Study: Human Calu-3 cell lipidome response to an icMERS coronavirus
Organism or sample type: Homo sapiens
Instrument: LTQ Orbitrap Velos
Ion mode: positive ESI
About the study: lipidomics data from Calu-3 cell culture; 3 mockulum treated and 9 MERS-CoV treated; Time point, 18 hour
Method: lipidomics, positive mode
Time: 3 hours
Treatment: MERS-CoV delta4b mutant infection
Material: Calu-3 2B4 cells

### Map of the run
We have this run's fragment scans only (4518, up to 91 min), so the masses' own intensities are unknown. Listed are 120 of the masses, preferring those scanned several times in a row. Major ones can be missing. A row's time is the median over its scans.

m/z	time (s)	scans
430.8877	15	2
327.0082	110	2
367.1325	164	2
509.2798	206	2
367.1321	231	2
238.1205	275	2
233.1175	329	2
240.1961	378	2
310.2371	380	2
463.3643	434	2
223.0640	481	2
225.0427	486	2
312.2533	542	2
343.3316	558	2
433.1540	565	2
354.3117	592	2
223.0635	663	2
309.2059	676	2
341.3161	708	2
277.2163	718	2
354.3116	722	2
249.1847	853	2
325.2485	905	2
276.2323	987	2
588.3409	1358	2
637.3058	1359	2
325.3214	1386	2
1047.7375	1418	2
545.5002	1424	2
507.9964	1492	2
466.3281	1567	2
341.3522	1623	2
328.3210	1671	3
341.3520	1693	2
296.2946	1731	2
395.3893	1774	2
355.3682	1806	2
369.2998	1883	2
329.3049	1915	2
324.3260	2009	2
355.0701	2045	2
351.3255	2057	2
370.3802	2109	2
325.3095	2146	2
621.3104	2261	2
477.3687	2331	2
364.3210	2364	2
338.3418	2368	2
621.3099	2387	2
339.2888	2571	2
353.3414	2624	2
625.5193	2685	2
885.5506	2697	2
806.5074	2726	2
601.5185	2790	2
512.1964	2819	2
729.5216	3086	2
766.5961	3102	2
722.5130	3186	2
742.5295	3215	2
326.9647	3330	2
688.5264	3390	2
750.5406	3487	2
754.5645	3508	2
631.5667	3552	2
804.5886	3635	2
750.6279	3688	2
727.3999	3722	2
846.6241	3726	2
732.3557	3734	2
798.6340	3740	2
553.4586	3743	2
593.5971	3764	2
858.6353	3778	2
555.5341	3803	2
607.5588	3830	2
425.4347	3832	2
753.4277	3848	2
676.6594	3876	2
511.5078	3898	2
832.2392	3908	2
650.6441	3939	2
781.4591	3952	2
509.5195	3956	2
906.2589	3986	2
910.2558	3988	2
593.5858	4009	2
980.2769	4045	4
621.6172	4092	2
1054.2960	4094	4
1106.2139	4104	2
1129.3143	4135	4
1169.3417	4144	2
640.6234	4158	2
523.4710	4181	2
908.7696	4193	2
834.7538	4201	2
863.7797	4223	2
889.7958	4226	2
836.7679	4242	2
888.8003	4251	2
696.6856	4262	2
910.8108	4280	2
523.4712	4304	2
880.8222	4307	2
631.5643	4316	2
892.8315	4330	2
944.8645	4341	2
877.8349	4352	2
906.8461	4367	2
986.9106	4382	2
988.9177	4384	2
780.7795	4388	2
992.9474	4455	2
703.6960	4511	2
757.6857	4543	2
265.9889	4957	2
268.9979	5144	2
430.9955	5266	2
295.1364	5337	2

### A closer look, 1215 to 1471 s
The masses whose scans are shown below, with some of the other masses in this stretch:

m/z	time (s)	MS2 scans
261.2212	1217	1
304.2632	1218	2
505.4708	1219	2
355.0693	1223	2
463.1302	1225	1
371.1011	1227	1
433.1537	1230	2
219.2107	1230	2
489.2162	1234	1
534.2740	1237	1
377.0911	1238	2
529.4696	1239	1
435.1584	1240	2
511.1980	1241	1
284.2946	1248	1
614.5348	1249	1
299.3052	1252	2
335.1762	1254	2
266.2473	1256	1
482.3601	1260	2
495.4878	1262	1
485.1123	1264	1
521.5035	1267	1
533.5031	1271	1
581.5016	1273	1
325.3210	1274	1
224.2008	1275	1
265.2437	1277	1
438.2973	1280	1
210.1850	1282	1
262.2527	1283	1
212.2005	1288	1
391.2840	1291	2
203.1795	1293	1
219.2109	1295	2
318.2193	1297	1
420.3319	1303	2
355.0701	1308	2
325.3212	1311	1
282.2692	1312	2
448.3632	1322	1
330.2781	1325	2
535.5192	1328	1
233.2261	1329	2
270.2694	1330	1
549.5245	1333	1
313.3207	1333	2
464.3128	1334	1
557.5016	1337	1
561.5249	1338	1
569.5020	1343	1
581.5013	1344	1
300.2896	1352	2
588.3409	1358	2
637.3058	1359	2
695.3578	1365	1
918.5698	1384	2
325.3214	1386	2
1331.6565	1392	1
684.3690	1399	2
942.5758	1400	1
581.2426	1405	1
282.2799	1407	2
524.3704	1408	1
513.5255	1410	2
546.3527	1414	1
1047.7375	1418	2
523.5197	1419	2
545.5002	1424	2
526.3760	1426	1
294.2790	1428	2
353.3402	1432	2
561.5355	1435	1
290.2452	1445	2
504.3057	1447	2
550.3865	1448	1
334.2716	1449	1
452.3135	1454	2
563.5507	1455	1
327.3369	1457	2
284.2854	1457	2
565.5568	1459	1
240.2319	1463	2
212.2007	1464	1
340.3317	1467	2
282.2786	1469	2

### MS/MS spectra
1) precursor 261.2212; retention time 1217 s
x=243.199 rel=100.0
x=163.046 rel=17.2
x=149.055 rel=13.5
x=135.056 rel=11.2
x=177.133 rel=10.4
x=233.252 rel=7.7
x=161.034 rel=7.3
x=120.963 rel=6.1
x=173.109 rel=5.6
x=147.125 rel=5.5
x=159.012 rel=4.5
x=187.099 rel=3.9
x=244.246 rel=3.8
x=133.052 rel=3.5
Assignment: Ion formula probably C18H29O+. A better scan would help confirm this. Some main peaks are unassigned, so the spectrum may be mixed.

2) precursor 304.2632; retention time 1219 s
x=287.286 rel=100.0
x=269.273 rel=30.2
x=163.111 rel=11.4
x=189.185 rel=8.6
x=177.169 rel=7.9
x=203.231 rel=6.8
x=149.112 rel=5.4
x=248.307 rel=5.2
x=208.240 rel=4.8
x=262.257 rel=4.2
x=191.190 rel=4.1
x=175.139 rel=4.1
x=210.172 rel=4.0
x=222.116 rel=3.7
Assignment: Ion formula probably C20H34NO+. Some main peaks are unassigned, so the spectrum may be mixed.

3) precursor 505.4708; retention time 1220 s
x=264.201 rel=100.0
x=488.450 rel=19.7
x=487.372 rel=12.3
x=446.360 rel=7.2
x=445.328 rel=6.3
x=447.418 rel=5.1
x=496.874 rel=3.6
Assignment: Ion formula probably C30H62N2NaO2+. Another ion of the same compound would help confirm this. Some main peaks are unassigned, so the spectrum may be mixed.

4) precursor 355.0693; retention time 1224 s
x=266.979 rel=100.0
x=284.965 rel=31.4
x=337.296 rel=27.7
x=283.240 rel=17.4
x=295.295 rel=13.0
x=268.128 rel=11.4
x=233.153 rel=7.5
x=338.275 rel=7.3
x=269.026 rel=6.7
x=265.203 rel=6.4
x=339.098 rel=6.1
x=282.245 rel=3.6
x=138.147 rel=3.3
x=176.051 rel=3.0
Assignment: Reads as siloxane background ion. A better scan would help confirm this. Confidence 0.93.

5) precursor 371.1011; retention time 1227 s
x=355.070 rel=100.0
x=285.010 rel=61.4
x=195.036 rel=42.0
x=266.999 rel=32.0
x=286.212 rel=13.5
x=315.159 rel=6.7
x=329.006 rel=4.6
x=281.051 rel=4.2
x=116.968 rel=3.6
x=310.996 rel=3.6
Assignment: Reads as siloxane background ion. Confidence 0.95.

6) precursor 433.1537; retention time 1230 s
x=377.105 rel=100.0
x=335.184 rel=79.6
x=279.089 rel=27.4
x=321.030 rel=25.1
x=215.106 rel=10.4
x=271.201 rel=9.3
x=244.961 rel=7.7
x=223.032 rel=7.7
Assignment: Candidate ion formulas, none certain: C20H25N4O5S+ 0.60. If right, neutral C20H24N4O5S, [M+H]+. Under C20H25N4O5S+: assigned product ions: 321.030 C12H9N4O5S+, 223.032 C13H7N2S+, 215.106 C14H15O2+.

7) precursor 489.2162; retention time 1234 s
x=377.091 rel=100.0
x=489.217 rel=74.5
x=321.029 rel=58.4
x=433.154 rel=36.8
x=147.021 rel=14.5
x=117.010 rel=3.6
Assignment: Precursor loses C4H8 to 433.154. Candidate ion formulas, none certain: C23H39O7P2+ 0.34; C28H35NaO4P+ 0.10.

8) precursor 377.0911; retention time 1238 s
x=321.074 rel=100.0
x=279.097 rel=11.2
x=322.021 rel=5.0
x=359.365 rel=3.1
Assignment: Reads as calcium adduct ion (CaC17H21O7+). A better scan would help confirm this. Confidence 0.77.

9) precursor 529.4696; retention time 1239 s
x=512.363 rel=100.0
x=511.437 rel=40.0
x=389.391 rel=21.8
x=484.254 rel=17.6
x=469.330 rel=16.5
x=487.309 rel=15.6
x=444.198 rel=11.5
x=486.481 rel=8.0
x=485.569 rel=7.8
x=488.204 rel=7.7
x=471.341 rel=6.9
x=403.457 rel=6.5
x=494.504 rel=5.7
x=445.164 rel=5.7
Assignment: Ion formula probably C32H62N2NaO2+. Another ion of the same compound would help confirm this. Some main peaks are unassigned, so the spectrum may be mixed.

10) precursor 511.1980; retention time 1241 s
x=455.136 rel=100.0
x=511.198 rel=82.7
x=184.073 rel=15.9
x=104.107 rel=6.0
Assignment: Precursor loses C4H8 to 455.136. By mass alone: 104.107 C5H14NO+.

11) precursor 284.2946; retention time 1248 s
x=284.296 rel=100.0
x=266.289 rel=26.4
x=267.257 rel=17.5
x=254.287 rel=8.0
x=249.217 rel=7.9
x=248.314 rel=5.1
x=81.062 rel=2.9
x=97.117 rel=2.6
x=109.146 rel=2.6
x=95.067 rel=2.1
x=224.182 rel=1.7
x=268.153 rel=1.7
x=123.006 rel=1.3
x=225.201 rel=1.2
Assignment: Ion formula probably C18H38NO+.

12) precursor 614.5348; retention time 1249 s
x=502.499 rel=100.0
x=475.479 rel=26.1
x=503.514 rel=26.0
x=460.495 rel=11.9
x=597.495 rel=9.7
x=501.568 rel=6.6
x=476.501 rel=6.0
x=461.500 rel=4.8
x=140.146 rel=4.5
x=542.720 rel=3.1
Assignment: Candidate ion formulas, none certain: C36H72NO6+ 0.33.

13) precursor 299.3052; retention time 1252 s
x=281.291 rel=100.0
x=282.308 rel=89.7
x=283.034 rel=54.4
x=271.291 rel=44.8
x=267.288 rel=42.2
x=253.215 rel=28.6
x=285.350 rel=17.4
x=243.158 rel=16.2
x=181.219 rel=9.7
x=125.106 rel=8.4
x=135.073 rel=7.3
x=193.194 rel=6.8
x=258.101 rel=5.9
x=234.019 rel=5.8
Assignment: Ion formula probably C18H39N2O+. A better scan would help confirm this.

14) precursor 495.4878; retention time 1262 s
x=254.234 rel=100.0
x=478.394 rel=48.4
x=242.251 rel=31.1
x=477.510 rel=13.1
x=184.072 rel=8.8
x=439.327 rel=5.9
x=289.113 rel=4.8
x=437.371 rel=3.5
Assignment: Ion formula probably C31H63N2O2+. A better scan would help confirm this. Confidence 0.79.
Ranked candidates for C31H62N2O2 [M+H]+: N-[(pentadecanoylamino)methyl]pentadecanamide, CCCCCCCCCCCCCCC(=O)NCNC(=O)CCCCCCCCCCCCCC, p=0.17 | something else, p=0.83

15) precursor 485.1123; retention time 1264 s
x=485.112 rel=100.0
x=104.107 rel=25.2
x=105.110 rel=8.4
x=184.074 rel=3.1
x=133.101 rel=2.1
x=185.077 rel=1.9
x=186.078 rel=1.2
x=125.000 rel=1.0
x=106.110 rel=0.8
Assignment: By mass alone: 133.101 C10H13+, 104.107 C5H14NO+. Often a marker: 104.107 (choline); isomers are possible.

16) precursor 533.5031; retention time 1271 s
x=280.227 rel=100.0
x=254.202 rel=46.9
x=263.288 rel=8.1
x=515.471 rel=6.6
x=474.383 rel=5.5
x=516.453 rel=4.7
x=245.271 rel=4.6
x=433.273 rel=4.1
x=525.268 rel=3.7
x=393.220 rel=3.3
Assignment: Candidate ion formulas, none certain: C34H65N2O2+ 0.46.

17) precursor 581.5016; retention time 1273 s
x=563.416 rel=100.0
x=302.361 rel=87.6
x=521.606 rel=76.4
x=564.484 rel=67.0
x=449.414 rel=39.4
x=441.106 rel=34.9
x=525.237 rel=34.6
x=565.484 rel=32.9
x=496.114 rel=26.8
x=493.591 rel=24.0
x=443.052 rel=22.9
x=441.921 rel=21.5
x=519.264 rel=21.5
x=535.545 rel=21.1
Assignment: Ion formula probably C36H66N2NaO2+. Another ion of the same compound would help confirm this.

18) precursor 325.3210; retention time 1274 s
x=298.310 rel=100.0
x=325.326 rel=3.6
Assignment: Ion formula probably C20H41N2O+. Confidence 0.71.
Peaks: 298.310 C19H40NO+ (HCN lost)

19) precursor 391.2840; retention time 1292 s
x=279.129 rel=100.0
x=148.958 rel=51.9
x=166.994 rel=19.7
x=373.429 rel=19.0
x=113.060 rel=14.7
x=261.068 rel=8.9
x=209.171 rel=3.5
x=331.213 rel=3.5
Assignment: Ion formula probably C24H39O4+. A better scan would help confirm this. Some main peaks are unassigned, so the spectrum may be mixed.

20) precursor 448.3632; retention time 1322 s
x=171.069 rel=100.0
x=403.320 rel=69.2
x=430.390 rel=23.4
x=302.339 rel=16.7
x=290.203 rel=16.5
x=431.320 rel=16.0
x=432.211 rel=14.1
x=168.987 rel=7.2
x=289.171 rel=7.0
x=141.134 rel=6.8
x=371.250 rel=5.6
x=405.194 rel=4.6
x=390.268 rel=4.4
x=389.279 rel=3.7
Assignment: Ion formula probably C24H50NO6+. A better scan would help confirm this.

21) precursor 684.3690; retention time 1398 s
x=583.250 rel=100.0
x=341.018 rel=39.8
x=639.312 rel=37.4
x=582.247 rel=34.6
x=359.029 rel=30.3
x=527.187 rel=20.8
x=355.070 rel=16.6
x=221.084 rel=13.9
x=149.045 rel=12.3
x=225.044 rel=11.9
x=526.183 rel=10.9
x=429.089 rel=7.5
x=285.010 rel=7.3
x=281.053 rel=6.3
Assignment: Reads as siloxane background ion. Confidence 0.95.

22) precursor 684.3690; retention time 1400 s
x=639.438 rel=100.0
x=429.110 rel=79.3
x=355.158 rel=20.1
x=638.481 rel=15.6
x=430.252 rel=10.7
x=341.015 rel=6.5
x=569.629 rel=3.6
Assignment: Reads as siloxane background ion. A better scan would help confirm this. Confidence 0.93.

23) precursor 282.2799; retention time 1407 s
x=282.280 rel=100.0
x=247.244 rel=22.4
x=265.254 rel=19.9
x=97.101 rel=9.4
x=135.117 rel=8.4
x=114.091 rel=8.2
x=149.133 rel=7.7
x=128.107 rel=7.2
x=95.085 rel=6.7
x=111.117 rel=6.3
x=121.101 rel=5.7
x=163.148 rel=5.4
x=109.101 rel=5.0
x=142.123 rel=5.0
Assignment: The ion is C18H36NO+. Confidence 0.94.
Peaks: 95.085 C7H11+ (C11H25NO lost) | 97.101 C7H13+ (C11H23NO lost) | 109.101 C8H13+ (C10H23NO lost) | 111.117 C8H15+ (C10H21NO lost) | 114.091 C6H12NO+ (C12H24 lost) | 121.101 C9H13+ | 128.107 C7H14NO+ (C11H22 lost) | 135.117 C10H15+ | 142.123 C8H16NO+ (C10H20 lost) | 149.133 C11H17+ | 282.280 C18H36NO+ (precursor)

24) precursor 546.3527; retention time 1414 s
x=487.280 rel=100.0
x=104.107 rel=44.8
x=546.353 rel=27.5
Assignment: Probably LPC 18:0, C26H54NO7P, as [M+Na]+. Confidence 0.70.
Peaks: 104.107 C5H14NO+ | 487.280 C23H45NaO7P+ (C3H9N lost) | 546.353 C26H54NNaO7P+ (precursor)

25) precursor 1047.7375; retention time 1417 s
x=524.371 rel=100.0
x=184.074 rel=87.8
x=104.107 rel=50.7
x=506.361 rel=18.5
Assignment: Comes out with scan 24, and together they fit one molecule, C26H54NO7P, as [M+Na]+ there and [2M+H]+ here. The ion is then C52H109N2O14P2+.
Peaks: 104.107 C5H14NO+ | 184.074 C5H15NO4P+ | 506.361 C26H53NO6P+

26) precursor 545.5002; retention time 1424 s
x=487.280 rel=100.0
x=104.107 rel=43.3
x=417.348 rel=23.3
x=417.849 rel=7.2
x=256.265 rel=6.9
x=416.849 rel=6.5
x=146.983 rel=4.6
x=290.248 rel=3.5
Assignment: Ion formula probably C33H66N2NaO2+. Another ion of the same compound would help confirm this. Some main peaks are unassigned, so the spectrum may be mixed.

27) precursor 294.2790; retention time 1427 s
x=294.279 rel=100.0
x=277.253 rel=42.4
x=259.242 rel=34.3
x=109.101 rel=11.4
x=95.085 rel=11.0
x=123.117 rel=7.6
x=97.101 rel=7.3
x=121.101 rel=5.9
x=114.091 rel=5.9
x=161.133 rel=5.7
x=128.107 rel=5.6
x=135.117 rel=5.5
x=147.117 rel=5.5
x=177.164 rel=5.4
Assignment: Probably FA 19:2 amide, C19H35NO, as [M+H]+. Confidence 0.76.
Peaks: 95.085 C7H11+ (C12H25NO lost) | 97.101 C7H13+ (C12H23NO lost) | 109.101 C8H13+ (C11H23NO lost) | 114.091 C6H12NO+ (C13H24 lost) | 121.101 C9H13+ (C10H23NO lost) | 123.117 C9H15+ (C10H21NO lost) | 128.107 C7H14NO+ (C12H22 lost) | 135.117 C10H15+ (C9H21NO lost) | 147.117 C11H15+ | 161.133 C12H17+ | 177.164 C13H21+ (C6H15NO lost) | 259.242 C19H31+ (H2O + NH3 lost) | 277.253 C19H33O+ (NH3 lost) | 294.279 C19H36NO+ (precursor)

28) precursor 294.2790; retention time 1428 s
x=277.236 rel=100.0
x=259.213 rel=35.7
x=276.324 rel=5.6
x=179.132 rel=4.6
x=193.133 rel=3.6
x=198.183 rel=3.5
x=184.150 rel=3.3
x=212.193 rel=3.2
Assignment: The ion is C19H36NO+. A better scan would help confirm this. Some main peaks are unassigned, so the spectrum may be mixed.

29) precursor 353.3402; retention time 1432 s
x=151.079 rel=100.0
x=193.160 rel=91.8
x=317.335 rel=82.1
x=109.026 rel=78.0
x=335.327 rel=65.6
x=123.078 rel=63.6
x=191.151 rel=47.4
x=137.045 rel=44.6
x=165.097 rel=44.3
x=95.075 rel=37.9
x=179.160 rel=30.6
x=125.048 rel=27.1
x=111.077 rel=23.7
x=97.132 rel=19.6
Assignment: The ion is C23H45O2+. A better scan would help confirm this. Some main peaks are unassigned, so the spectrum may be mixed.

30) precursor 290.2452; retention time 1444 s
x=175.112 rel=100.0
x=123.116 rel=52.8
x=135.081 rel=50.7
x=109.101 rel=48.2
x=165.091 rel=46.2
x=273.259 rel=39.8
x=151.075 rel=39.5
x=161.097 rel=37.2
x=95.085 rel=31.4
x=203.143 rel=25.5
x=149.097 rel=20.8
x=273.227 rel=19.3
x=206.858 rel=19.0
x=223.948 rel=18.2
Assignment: Ion formula probably C17H33NNaO+. Another ion of the same compound would help confirm this. Some main peaks are unassigned, so the spectrum may be mixed.

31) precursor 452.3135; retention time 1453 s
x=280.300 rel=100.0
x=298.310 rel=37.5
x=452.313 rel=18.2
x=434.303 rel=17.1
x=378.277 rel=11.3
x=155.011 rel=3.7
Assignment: A weak lead: LPE O-17:1, C22H46NO6P, [M+H]+. Confidence 0.64.
Peaks: 280.300 C19H38N+ (C3H9O6P lost) | 298.310 C19H40NO+ (C3H7O5P lost) | 378.277 C19H41NO4P+ (C3H6O2 lost) | 434.303 C22H45NO5P+ (H2O lost) | 452.313 C22H47NO6P+ (precursor)

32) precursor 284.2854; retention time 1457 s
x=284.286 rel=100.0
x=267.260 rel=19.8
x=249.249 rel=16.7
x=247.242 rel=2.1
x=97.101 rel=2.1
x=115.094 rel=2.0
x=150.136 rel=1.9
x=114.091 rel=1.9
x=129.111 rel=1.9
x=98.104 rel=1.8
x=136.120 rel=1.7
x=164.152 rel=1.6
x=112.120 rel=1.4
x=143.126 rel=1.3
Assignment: Precursor loses NH3 to 267.260, H2O + NH3 to 249.249.

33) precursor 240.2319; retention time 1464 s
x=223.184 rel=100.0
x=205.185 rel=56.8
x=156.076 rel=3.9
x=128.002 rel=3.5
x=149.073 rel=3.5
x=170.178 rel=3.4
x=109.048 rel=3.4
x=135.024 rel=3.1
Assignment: Ion formula probably C15H30NO+. A better scan would help confirm this. Some main peaks are unassigned, so the spectrum may be mixed.

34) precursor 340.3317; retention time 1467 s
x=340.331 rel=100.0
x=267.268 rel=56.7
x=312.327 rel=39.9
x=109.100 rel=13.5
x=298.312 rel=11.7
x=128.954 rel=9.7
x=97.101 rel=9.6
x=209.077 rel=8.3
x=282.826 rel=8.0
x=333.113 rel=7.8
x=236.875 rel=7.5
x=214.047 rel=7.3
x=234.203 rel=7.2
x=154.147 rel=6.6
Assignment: By mass alone: 97.101 C7H13+. Candidate ion formulas, none certain: C20H42N3O+ 0.45.

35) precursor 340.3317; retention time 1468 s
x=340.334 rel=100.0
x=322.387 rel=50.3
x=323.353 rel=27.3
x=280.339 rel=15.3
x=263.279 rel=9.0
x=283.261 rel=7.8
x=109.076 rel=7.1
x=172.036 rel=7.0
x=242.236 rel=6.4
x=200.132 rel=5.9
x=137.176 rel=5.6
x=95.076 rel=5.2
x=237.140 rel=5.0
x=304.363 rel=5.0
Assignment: By mass alone: 109.076 C6H9N2+.

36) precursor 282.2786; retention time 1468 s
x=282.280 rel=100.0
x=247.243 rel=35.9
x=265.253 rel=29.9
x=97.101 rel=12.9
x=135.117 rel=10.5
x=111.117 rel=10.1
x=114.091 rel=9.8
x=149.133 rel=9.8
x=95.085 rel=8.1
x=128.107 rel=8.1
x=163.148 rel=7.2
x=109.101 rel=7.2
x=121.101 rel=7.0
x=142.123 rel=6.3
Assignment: A weak lead: FA 18:1 amide, C18H35NO, [M+H]+. Confidence 0.61.
Peaks: 95.085 C7H11+ (C11H25NO lost) | 97.101 C7H13+ (C11H23NO lost) | 109.101 C8H13+ (C10H23NO lost) | 111.117 C8H15+ (C10H21NO lost) | 114.091 C6H12NO+ (C12H24 lost) | 121.101 C9H13+ | 128.107 C7H14NO+ (C11H22 lost) | 135.117 C10H15+ | 142.123 C8H16NO+ (C10H20 lost) | 149.133 C11H17+ | 247.243 C18H31+ (H2O + NH3 lost) | 265.253 C18H33O+ (NH3 lost) | 282.280 C18H36NO+ (precursor)

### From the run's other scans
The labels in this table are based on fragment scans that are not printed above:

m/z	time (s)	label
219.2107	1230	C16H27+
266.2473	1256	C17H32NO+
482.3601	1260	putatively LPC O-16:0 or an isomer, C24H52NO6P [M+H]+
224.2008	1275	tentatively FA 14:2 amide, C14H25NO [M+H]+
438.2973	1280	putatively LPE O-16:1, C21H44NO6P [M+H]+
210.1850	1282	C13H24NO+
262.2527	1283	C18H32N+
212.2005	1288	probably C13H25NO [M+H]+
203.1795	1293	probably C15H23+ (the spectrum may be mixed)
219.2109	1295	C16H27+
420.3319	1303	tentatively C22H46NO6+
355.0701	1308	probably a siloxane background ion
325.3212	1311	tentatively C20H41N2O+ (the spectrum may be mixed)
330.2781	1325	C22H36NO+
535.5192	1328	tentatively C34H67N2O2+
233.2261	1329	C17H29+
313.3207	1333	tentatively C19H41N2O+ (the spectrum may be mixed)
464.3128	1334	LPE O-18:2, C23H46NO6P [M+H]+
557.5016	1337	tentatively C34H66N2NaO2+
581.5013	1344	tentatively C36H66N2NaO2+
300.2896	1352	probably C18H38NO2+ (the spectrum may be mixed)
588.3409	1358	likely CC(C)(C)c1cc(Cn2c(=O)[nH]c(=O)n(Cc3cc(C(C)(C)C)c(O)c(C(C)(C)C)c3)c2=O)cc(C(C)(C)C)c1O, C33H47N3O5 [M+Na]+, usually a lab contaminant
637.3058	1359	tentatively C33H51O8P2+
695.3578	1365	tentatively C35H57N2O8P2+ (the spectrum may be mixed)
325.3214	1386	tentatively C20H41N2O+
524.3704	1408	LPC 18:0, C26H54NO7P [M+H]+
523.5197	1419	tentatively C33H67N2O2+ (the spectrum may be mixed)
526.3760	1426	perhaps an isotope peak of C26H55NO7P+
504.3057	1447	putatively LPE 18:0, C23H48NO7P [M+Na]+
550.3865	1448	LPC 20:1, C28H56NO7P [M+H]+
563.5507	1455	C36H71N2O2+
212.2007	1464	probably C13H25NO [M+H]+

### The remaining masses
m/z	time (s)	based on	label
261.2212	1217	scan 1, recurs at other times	tentatively C18H29O+ (the spectrum may be mixed) (perhaps background, or a peak's tail)
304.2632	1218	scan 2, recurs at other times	tentatively C20H34NO+ (the spectrum may be mixed) (perhaps background, or a peak's tail)
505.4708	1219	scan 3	tentatively C30H62N2NaO2+ (the spectrum may be mixed)
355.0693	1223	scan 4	probably a siloxane background ion
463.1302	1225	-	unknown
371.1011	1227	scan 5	probably a siloxane background ion
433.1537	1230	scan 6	unknown
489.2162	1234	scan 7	unknown
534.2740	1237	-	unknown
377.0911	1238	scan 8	probably a calcium adduct ion
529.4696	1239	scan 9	tentatively C32H62N2NaO2+ (the spectrum may be mixed)
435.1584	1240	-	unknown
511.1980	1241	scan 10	unknown
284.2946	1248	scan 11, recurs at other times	tentatively C18H38NO+ (perhaps background, or a peak's tail)
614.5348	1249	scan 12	unknown
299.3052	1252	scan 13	tentatively C18H39N2O+
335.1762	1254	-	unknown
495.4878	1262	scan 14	tentatively C31H63N2O2+
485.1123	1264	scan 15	unknown
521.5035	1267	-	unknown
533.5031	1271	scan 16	unknown
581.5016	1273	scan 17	tentatively C36H66N2NaO2+
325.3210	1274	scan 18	tentatively C20H41N2O+
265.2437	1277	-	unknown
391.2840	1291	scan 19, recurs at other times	tentatively C24H39O4+ (the spectrum may be mixed) (perhaps background, or a peak's tail)
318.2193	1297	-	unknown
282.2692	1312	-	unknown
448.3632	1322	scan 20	tentatively C24H50NO6+
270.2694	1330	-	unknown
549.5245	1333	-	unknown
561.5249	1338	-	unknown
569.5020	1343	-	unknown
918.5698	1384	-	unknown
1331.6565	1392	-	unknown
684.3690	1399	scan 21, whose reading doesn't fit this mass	unknown
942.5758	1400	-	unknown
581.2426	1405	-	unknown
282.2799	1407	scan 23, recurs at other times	C18H36NO+ (perhaps background, or a peak's tail)
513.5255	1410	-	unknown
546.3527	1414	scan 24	likely LPC 18:0, C26H54NO7P [M+Na]+
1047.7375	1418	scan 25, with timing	probably [2M+H]+ of the molecule that gives 546.3527 (likely LPC 18:0)
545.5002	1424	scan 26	tentatively C33H66N2NaO2+ (the spectrum may be mixed)
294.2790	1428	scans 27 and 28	likely FA 19:2 amide, C19H35NO [M+H]+
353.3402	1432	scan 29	probably C23H45O2+ (the spectrum may be mixed)
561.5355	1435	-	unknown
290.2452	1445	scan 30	tentatively C17H33NNaO+ (the spectrum may be mixed)
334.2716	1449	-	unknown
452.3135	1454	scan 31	tentatively LPE O-17:1, C22H46NO6P [M+H]+
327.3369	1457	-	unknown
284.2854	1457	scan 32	unknown
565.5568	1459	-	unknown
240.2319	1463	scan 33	tentatively C15H30NO+ (the spectrum may be mixed)
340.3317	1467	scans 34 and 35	unknown
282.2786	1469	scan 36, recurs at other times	tentatively FA 18:1 amide, C18H35NO [M+H]+, usually a lab contaminant (perhaps background, or a peak's tail)

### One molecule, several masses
- At 1414 s, 2 masses probably come from one molecule, likely LPC 18:0 (C26H54NO7P): 546.3527 [M+Na]+ and 1047.7375 [2M+H]+.